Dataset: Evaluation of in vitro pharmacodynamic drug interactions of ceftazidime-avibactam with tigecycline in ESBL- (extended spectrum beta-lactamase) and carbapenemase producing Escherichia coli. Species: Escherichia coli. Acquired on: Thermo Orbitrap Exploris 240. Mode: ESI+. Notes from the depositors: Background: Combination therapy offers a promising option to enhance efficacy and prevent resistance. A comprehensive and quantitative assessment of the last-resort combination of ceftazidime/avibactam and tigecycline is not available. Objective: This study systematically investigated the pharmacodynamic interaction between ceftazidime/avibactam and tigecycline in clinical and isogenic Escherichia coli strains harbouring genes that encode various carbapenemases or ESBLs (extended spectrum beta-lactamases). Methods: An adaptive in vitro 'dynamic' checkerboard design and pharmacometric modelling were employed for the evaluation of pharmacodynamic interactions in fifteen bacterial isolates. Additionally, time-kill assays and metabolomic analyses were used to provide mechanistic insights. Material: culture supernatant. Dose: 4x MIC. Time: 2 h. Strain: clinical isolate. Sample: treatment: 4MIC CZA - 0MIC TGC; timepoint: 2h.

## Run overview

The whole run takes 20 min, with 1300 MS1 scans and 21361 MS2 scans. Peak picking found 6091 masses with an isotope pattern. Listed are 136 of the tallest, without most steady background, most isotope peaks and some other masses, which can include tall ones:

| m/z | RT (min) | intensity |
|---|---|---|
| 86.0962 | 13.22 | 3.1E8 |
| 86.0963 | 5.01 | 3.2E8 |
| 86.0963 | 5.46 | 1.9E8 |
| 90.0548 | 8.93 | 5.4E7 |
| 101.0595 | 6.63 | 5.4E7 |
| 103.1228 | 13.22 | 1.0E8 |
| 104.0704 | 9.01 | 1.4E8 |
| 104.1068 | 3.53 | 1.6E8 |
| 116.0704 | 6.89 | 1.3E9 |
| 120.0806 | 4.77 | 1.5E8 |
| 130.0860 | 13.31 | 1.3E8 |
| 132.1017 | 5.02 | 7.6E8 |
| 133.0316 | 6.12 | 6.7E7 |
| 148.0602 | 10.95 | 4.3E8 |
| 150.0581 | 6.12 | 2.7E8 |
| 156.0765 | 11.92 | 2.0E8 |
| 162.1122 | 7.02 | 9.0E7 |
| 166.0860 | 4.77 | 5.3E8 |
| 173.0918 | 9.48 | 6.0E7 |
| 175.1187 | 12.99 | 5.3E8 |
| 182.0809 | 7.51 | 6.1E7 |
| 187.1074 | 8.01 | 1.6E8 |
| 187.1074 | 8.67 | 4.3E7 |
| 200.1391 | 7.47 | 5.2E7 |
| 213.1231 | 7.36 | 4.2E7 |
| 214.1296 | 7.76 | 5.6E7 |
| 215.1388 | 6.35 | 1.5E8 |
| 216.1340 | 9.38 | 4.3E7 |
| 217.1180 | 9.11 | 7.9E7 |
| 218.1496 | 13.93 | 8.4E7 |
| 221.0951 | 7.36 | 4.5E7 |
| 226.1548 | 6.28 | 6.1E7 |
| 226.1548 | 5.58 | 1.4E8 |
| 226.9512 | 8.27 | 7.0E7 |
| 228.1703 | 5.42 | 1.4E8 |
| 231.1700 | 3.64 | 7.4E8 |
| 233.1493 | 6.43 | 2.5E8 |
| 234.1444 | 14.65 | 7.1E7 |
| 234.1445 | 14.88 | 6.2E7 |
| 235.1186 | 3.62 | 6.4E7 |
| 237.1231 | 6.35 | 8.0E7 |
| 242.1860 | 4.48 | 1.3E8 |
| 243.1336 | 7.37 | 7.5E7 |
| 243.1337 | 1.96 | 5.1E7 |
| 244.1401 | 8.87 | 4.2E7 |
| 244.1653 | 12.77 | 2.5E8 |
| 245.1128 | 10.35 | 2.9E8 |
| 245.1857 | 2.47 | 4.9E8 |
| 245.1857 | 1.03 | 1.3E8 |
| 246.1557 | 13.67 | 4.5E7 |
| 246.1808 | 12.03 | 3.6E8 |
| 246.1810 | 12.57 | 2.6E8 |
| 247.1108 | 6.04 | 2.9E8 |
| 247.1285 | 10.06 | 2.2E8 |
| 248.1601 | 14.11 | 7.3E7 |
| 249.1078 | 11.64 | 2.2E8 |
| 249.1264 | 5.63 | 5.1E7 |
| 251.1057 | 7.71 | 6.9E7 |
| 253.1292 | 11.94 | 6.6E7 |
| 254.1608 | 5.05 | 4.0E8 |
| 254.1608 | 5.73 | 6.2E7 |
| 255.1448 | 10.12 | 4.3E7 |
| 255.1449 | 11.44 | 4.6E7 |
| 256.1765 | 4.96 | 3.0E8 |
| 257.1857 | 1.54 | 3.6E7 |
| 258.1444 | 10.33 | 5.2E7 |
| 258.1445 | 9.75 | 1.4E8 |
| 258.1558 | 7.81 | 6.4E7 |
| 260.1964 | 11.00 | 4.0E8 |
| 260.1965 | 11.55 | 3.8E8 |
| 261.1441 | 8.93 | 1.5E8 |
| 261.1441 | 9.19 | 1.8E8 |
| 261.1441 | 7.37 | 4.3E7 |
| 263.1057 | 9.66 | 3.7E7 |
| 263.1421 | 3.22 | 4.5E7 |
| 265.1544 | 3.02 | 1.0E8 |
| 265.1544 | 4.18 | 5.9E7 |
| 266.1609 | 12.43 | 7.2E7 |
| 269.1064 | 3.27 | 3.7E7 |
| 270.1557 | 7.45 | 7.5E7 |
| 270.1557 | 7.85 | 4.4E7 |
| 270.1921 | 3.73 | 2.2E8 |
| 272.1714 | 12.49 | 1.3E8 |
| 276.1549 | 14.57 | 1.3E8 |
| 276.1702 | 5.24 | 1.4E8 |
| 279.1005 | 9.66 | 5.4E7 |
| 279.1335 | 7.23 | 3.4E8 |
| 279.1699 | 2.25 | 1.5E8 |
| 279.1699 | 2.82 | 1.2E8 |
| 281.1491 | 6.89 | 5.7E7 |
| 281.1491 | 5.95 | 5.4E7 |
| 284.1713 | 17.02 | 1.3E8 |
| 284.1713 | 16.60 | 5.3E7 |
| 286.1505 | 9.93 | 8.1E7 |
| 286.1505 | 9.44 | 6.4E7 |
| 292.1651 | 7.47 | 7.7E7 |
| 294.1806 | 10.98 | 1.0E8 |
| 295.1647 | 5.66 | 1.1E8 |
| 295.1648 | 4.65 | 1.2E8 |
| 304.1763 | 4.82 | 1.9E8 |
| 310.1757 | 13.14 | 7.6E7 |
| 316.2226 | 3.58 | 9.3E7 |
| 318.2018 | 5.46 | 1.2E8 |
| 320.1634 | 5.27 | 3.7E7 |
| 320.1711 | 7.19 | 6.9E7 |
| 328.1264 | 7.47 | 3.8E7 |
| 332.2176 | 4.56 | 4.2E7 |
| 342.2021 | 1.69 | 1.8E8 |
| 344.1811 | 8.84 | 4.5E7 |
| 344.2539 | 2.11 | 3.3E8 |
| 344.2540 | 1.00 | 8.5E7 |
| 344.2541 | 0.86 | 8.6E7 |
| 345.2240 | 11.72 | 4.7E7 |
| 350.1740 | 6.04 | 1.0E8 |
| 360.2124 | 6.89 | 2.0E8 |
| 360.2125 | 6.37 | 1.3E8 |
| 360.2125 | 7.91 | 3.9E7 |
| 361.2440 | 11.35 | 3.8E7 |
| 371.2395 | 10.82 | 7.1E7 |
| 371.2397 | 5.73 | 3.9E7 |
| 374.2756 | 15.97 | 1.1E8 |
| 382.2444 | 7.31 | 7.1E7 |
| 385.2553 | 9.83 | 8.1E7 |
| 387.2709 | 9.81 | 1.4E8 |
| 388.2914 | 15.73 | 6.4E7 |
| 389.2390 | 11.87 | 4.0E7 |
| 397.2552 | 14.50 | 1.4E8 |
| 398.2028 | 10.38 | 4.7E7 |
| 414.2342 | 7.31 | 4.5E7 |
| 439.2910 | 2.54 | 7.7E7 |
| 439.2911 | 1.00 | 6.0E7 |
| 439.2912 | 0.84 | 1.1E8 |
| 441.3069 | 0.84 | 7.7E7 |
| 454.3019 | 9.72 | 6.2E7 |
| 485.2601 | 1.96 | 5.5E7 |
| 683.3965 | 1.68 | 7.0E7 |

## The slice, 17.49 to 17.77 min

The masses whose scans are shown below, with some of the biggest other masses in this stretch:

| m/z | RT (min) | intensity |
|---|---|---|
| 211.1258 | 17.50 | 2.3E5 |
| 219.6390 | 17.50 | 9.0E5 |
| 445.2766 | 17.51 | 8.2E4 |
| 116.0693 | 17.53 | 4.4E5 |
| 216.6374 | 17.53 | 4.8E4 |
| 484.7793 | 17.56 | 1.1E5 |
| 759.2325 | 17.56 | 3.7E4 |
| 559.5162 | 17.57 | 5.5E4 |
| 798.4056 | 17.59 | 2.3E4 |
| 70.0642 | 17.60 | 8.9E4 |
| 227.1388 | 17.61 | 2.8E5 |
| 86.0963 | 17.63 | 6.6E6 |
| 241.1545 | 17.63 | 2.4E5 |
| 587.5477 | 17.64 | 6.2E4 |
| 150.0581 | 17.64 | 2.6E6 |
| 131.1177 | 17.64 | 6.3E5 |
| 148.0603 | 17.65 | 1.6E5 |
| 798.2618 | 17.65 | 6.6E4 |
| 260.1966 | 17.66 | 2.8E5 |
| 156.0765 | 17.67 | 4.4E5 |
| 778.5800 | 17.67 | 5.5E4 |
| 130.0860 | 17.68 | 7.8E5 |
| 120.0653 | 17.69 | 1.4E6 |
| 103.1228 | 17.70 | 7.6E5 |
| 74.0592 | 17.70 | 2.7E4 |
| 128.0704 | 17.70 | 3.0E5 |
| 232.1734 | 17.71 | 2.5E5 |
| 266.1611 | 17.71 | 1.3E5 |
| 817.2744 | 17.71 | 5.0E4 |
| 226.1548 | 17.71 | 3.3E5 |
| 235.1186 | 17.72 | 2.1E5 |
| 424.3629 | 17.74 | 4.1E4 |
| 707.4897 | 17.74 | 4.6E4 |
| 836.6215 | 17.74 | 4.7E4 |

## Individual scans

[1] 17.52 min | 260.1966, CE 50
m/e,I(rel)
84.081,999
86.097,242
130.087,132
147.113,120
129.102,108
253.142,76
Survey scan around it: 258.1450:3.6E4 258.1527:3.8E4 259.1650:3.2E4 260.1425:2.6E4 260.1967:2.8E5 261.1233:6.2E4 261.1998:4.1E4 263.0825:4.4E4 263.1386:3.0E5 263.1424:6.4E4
H-Lys-Leu-OH, C12H25N3O3, [M+H]+, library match (level 2). SMILES C(N)CCCC(N)C(=O)NC(CC(C)C)C(=O)O The isomer Lysyl-Isoleucine (CCC(C)C(NC(=O)C(N)CCCCN)C(=O)O) fits about as well. Belongs to Organic acids and derivatives > Carboxylic acids and derivatives.
Annotated peaks: 84.081 = C5H10N+ (C7H16N2O3 lost); 86.097 = C5H12N+ (C7H14N2O3 lost); 129.102 = C6H13N2O+ (C6H13NO2 lost); 130.087 = C6H12NO2+ (C6H14N2O lost); 147.113 = C6H15N2O2+ (C6H11NO lost)

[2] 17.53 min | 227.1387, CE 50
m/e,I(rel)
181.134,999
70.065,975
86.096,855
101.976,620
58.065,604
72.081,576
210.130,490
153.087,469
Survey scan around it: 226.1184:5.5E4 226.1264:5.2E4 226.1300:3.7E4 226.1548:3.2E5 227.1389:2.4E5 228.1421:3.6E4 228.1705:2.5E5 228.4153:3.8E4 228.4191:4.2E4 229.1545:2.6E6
Composition C11H19N2O3+; not identified further.
Annotated peaks: 58.065 = C3H8N+ (C8H11NO3 lost); 70.065 = C4H8N+ (C7H11NO3 lost); 72.081 = C4H10N+ (C7H9NO3 lost); 86.096 = C5H12N+ (C6H7NO3 lost); 181.134 = C10H17N2O+ (CH2O2 lost)

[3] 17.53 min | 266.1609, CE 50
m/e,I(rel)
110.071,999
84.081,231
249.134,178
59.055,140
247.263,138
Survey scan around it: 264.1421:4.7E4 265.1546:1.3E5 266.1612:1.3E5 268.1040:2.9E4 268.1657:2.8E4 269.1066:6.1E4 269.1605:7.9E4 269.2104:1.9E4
Best ion formula, uncertain: C12H20N5O2+.
Annotated peaks: 84.081 = C5H10N+ (C7H10N4O2 lost); 110.071 = C5H8N3+ (C7H12N2O2 lost); 249.134 = C12H17N4O2+ (NH3 lost)

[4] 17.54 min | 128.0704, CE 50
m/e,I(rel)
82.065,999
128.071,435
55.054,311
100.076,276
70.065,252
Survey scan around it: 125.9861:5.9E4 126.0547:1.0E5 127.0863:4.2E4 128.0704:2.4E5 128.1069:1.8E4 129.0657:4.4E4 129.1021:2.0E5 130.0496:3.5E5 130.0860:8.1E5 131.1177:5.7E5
Composition C6H10NO2+; not identified further.
Annotated peaks: 55.054 = C4H7+ (C2H3NO2 lost); 70.065 = C4H8N+ (C2H2O2 lost); 82.065 = C5H8N+ (CH2O2 lost); 100.076 = C5H10NO+ (CO lost); 128.071 = C6H10NO2+ precursor
Structure candidates, most likely first: O=C(O)C1=NCCCC1 as [M+H]+: 0.31; Isoguvacine, O=C(O)C1=CCNCC1 as [M+H]+: 0.07; O=C(O)C1CCC(O)CN1 as [M+H-H2O]+: 0.04; 4-Methylene-proline, C=C1CNC(C(=O)O)C1 as [M+H]+: 0.04; something else: 0.54

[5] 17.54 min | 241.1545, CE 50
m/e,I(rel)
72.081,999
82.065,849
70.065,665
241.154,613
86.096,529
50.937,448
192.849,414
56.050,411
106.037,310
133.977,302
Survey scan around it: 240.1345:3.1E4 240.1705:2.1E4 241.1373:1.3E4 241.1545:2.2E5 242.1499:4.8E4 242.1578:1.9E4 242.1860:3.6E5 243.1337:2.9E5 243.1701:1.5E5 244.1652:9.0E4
Composition C12H21N2O3+; not identified further.
Annotated peaks: 56.050 = C3H6N+ (C9H15NO3 lost); 70.065 = C4H8N+ (C8H13NO3 lost); 72.081 = C4H10N+ (C8H11NO3 lost); 82.065 = C5H8N+ (C7H13NO3 lost); 86.096 = C5H12N+ (C7H9NO3 lost); 241.154 = C12H21N2O3+ precursor

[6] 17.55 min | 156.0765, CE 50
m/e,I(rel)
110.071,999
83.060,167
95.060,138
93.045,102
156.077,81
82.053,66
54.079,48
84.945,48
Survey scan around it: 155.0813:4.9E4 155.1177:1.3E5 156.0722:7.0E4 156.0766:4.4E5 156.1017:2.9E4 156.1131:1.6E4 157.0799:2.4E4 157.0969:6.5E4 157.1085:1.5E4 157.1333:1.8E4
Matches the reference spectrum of histidine. Formula C6H9N3O2, ion [M+H]+, structure c1nc[nH]c1CC(N)C(=O)O.
Annotated peaks: 83.060 = C4H7N2+ from *Cc1cnc[nH]1; 93.045 = C5H5N2+ (CH5NO2 lost); 95.060 = C5H7N2+ (CH3NO2 lost); 110.071 = C5H8N3+ histidine immonium; 156.077 = C6H10N3O2+ precursor

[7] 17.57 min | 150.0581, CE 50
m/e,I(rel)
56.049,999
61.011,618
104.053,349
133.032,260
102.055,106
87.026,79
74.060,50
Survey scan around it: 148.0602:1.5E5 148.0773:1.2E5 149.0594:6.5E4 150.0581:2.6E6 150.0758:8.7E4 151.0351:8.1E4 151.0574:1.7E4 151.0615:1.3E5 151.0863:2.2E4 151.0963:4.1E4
Level 2: Methionine | C5H11NO2S | [M+H]+ | C(=O)(O)C(N)CCSC.
Annotated peaks: 56.049 = C3H6N+ (C2H6O2S lost); 61.011 = C2H5S+ (C3H7NO2 lost); 102.055 = C4H8NO2+ (CH4S lost); 104.053 = C4H10NS+ (CH2O2 lost); 133.032 = C5H9O2S+ (NH3 lost)

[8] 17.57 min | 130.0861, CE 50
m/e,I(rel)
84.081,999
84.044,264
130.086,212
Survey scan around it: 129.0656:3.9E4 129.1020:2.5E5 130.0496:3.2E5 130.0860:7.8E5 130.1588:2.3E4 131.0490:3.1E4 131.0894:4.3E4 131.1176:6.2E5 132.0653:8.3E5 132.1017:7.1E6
Composition C6H12NO2+; not identified further. Likely class: Carboxylic acids and derivatives.
Annotated peaks: 84.044 = C4H6NO+ (C2H6O lost); 84.081 = C5H10N+ (CH2O2 lost); 130.086 = C6H12NO2+ precursor

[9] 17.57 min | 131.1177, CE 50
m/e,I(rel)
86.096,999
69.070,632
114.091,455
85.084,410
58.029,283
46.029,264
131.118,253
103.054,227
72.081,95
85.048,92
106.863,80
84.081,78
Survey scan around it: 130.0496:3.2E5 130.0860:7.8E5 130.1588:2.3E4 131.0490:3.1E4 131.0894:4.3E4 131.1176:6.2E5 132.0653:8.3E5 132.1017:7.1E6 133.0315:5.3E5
Ion C6H15N2O+, likely [M+H]+ of C6H14N2O; structure open. Likely class: Carboxylic acids and derivatives.
Annotated peaks: 46.029 = CH4NO+ (C5H11N lost); 58.029 = C2H4NO+ (C4H11N lost); 69.070 = C5H9+ (CH6N2O lost); 72.081 = C4H10N+ (C2H5NO lost); 84.081 = C5H10N+ (CH5NO lost); 86.096 = C5H12N+ (CH3NO lost); 114.091 = C6H12NO+ (NH3 lost); 131.118 = C6H15N2O+ precursor
Structure candidates for C6H14N2O [M+H]+, most likely first: N-(5-aminopentyl)formamide, NCCCCCNC=O: 0.45; something else: 0.55

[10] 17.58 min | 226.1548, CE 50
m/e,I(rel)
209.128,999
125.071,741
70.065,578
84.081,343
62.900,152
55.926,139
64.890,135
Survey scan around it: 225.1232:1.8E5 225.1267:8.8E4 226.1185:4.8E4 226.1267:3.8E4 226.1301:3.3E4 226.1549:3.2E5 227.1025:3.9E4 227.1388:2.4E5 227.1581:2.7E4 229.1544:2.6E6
Ion C11H20N3O2+, likely [M+H]+ of C11H19N3O2; structure open. Likely class: Carboxylic acids and derivatives.
Annotated peaks: 70.065 = C4H8N+ (C7H12N2O2 lost); 84.081 = C5H10N+ (C6H10N2O2 lost); 125.071 = C6H9N2O+ (C5H11NO lost); 209.128 = C11H17N2O2+ (NH3 lost)

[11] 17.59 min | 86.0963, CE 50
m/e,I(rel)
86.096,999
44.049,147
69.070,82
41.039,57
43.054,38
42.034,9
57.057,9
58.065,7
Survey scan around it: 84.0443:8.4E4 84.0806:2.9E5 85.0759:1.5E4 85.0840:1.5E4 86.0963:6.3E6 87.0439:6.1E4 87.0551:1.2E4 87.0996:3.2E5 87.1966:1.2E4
Composition C5H12N+; not identified further.
Annotated peaks: 41.039 = C3H5+ (C2H7N lost); 42.034 = C2H4N+ (C3H8 lost); 43.054 = C3H7+ (C2H5N lost); 44.049 = C2H6N+ (C3H6 lost); 58.065 = C3H8N+ (C2H4 lost); 69.070 = C5H9+ (NH3 lost); 86.096 = C5H12N+ precursor

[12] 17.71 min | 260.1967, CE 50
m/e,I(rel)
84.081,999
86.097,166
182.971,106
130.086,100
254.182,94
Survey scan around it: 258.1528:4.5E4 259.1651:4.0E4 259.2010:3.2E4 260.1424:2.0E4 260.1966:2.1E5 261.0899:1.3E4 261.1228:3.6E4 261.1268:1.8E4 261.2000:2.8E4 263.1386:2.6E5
Ion C12H26N3O3+, likely [M+H]+ of C12H25N3O3; structure open.
Annotated peaks: 84.081 = C5H10N+ (C7H16N2O3 lost); 86.097 = C5H12N+ (C7H14N2O3 lost); 130.086 = C6H12NO2+ (C6H14N2O lost)
Structure candidates for C12H25N3O3 [M+H]+, most likely first: H-Lys-Leu-OH, CC(C)CC(NC(=O)C(N)CCCCN)C(=O)O: 0.29; leucyllysine, CC(C)CC(N)C(=O)NC(CCCCN)C(=O)O: 0.05; something else: 0.66

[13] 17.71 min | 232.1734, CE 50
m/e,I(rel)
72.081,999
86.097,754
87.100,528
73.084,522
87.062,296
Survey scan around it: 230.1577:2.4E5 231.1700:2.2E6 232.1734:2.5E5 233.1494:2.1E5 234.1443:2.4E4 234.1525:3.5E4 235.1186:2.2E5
[M+H]+ of C11H22N2O3; a weak lead is ValylIsoleucine, CCC(C)C(NC(=O)C(N)C(C)C)C(=O)O or something close to it. Likely class: Carboxylic acids and derivatives. The selected precursor is its M+1 isotope peak.

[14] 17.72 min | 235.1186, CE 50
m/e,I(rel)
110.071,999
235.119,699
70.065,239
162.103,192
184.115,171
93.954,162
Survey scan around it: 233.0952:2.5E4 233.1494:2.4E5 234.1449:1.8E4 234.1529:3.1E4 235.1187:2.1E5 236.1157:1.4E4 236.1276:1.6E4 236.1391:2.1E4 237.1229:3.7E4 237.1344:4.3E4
[M+H]+ of C11H14N4O2, probably Cyclo(his-pro), O=C1C(Cc2cnc[nH]2)N=C(O)C2CCCN12. Likely class: Carboxylic acids and derivatives.
Annotated peaks: 70.065 = C4H8N+ pyrrolinium (proline/pyrrolidine immonium); 110.071 = C5H8N3+ histidine immonium; 162.103 = C9H12N3+ (C2H3NO2 lost); 235.119 = C11H15N4O2+ precursor
Structure candidates for C11H14N4O2 [M+H]+, most likely first: Cyclo(his-pro), O=C1C(Cc2cnc[nH]2)N=C(O)C2CCCN12: 0.90; something else: 0.10

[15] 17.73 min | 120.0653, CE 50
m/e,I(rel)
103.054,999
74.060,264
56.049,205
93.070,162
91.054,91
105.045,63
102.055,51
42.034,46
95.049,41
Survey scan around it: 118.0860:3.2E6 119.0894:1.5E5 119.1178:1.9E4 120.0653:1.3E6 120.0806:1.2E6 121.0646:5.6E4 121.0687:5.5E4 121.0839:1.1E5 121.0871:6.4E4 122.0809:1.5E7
Composition C4H10NO3+; not identified further.

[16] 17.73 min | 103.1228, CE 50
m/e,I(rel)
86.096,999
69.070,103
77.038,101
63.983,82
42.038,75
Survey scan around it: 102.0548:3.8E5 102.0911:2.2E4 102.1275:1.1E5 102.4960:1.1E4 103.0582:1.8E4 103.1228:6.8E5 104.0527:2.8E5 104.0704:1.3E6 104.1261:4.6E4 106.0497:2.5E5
[M+H]+ of C5H14N2, probably Cadaverine, NCCCCCN. Likely class: Organonitrogen compounds.
Annotated peaks: 86.096 = C5H12N+ (NH3 lost)
Structure candidates for C5H14N2 [M+H]+, most likely first: Cadaverine, NCCCCCN: 0.85; something else: 0.15

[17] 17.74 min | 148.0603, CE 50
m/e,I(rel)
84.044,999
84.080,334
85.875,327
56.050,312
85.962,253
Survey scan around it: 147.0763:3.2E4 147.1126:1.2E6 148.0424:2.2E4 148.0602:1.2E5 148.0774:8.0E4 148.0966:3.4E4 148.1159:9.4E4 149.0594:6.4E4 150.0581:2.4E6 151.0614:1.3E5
[M+H]+ of C5H9NO4; a weak lead is glutamic acid, NC(CCC(=O)O)C(=O)O or something close to it. Likely class: Carboxylic acids and derivatives. The spectrum may be mixed.
Annotated peaks: 56.050 = C3H6N+ (C2H4O4 lost); 84.044 = C4H6NO+ (CH2O2 + H2O lost)
Structure candidates for C5H9NO4 [M+H]+, most likely first: glutamic acid, NC(CCC(=O)O)C(=O)O: 0.49; 4-Hydroxyglutamate semialdehyde, NC(CC(O)C=O)C(=O)O: 0.08; 2-amino-3-(3-hydroxyoxiran-2-yl)propanoic acid, NC(CC1OC1O)C(=O)O: 0.04; something else: 0.39

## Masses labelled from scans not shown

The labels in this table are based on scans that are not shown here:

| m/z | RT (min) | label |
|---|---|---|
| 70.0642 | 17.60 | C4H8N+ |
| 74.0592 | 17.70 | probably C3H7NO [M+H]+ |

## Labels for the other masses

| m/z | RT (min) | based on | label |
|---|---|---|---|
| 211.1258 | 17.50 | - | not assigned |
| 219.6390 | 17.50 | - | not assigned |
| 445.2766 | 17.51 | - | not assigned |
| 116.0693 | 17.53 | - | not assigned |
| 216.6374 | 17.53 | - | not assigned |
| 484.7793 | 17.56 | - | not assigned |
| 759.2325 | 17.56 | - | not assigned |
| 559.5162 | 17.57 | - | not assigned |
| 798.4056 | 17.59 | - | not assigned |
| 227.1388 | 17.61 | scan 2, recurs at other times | C11H19N2O3+ (perhaps background, or a peak's tail) |
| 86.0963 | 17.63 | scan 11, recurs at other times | C5H12N+ (perhaps background, or a peak's tail) |
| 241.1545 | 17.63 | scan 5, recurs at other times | C12H21N2O3+ (perhaps background, or a peak's tail) |
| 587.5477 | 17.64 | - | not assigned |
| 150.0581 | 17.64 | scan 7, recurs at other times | putatively Methionine, C5H11NO2S [M+H]+ (perhaps background, or a peak's tail) |
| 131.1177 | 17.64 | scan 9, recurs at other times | probably C6H14N2O [M+H]+ (perhaps background, or a peak's tail) |
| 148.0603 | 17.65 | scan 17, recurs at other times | tentatively glutamic acid or an isomer, C5H9NO4 [M+H]+ (the spectrum may be mixed) (perhaps background, or a peak's tail) |
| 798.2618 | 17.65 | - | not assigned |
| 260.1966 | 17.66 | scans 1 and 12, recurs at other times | putatively H-Lys-Leu-OH or an isomer, C12H25N3O3 [M+H]+ (perhaps background, or a peak's tail) |
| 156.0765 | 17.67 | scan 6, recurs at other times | putatively histidine, C6H9N3O2 [M+H]+ (perhaps background, or a peak's tail) |
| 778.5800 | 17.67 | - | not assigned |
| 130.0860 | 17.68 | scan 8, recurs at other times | C6H12NO2+ (perhaps background, or a peak's tail) |
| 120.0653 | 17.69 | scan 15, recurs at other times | probably C4H10NO3+ (perhaps background, or a peak's tail) |
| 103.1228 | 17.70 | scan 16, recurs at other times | likely Cadaverine, C5H14N2 [M+H]+ (perhaps background, or a peak's tail) |
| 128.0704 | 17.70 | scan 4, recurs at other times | C6H10NO2+ (perhaps background, or a peak's tail) |
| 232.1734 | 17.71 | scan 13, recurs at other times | perhaps an isotope peak of C11H23N2O3+ (perhaps background, or a peak's tail) |
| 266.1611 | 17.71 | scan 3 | tentatively C12H20N5O2+ |
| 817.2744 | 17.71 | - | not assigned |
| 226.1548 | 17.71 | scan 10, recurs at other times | probably C11H19N3O2 [M+H]+ (perhaps background, or a peak's tail) |
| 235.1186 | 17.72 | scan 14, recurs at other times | likely Cyclo(his-pro), C11H14N4O2 [M+H]+ (perhaps background, or a peak's tail) |
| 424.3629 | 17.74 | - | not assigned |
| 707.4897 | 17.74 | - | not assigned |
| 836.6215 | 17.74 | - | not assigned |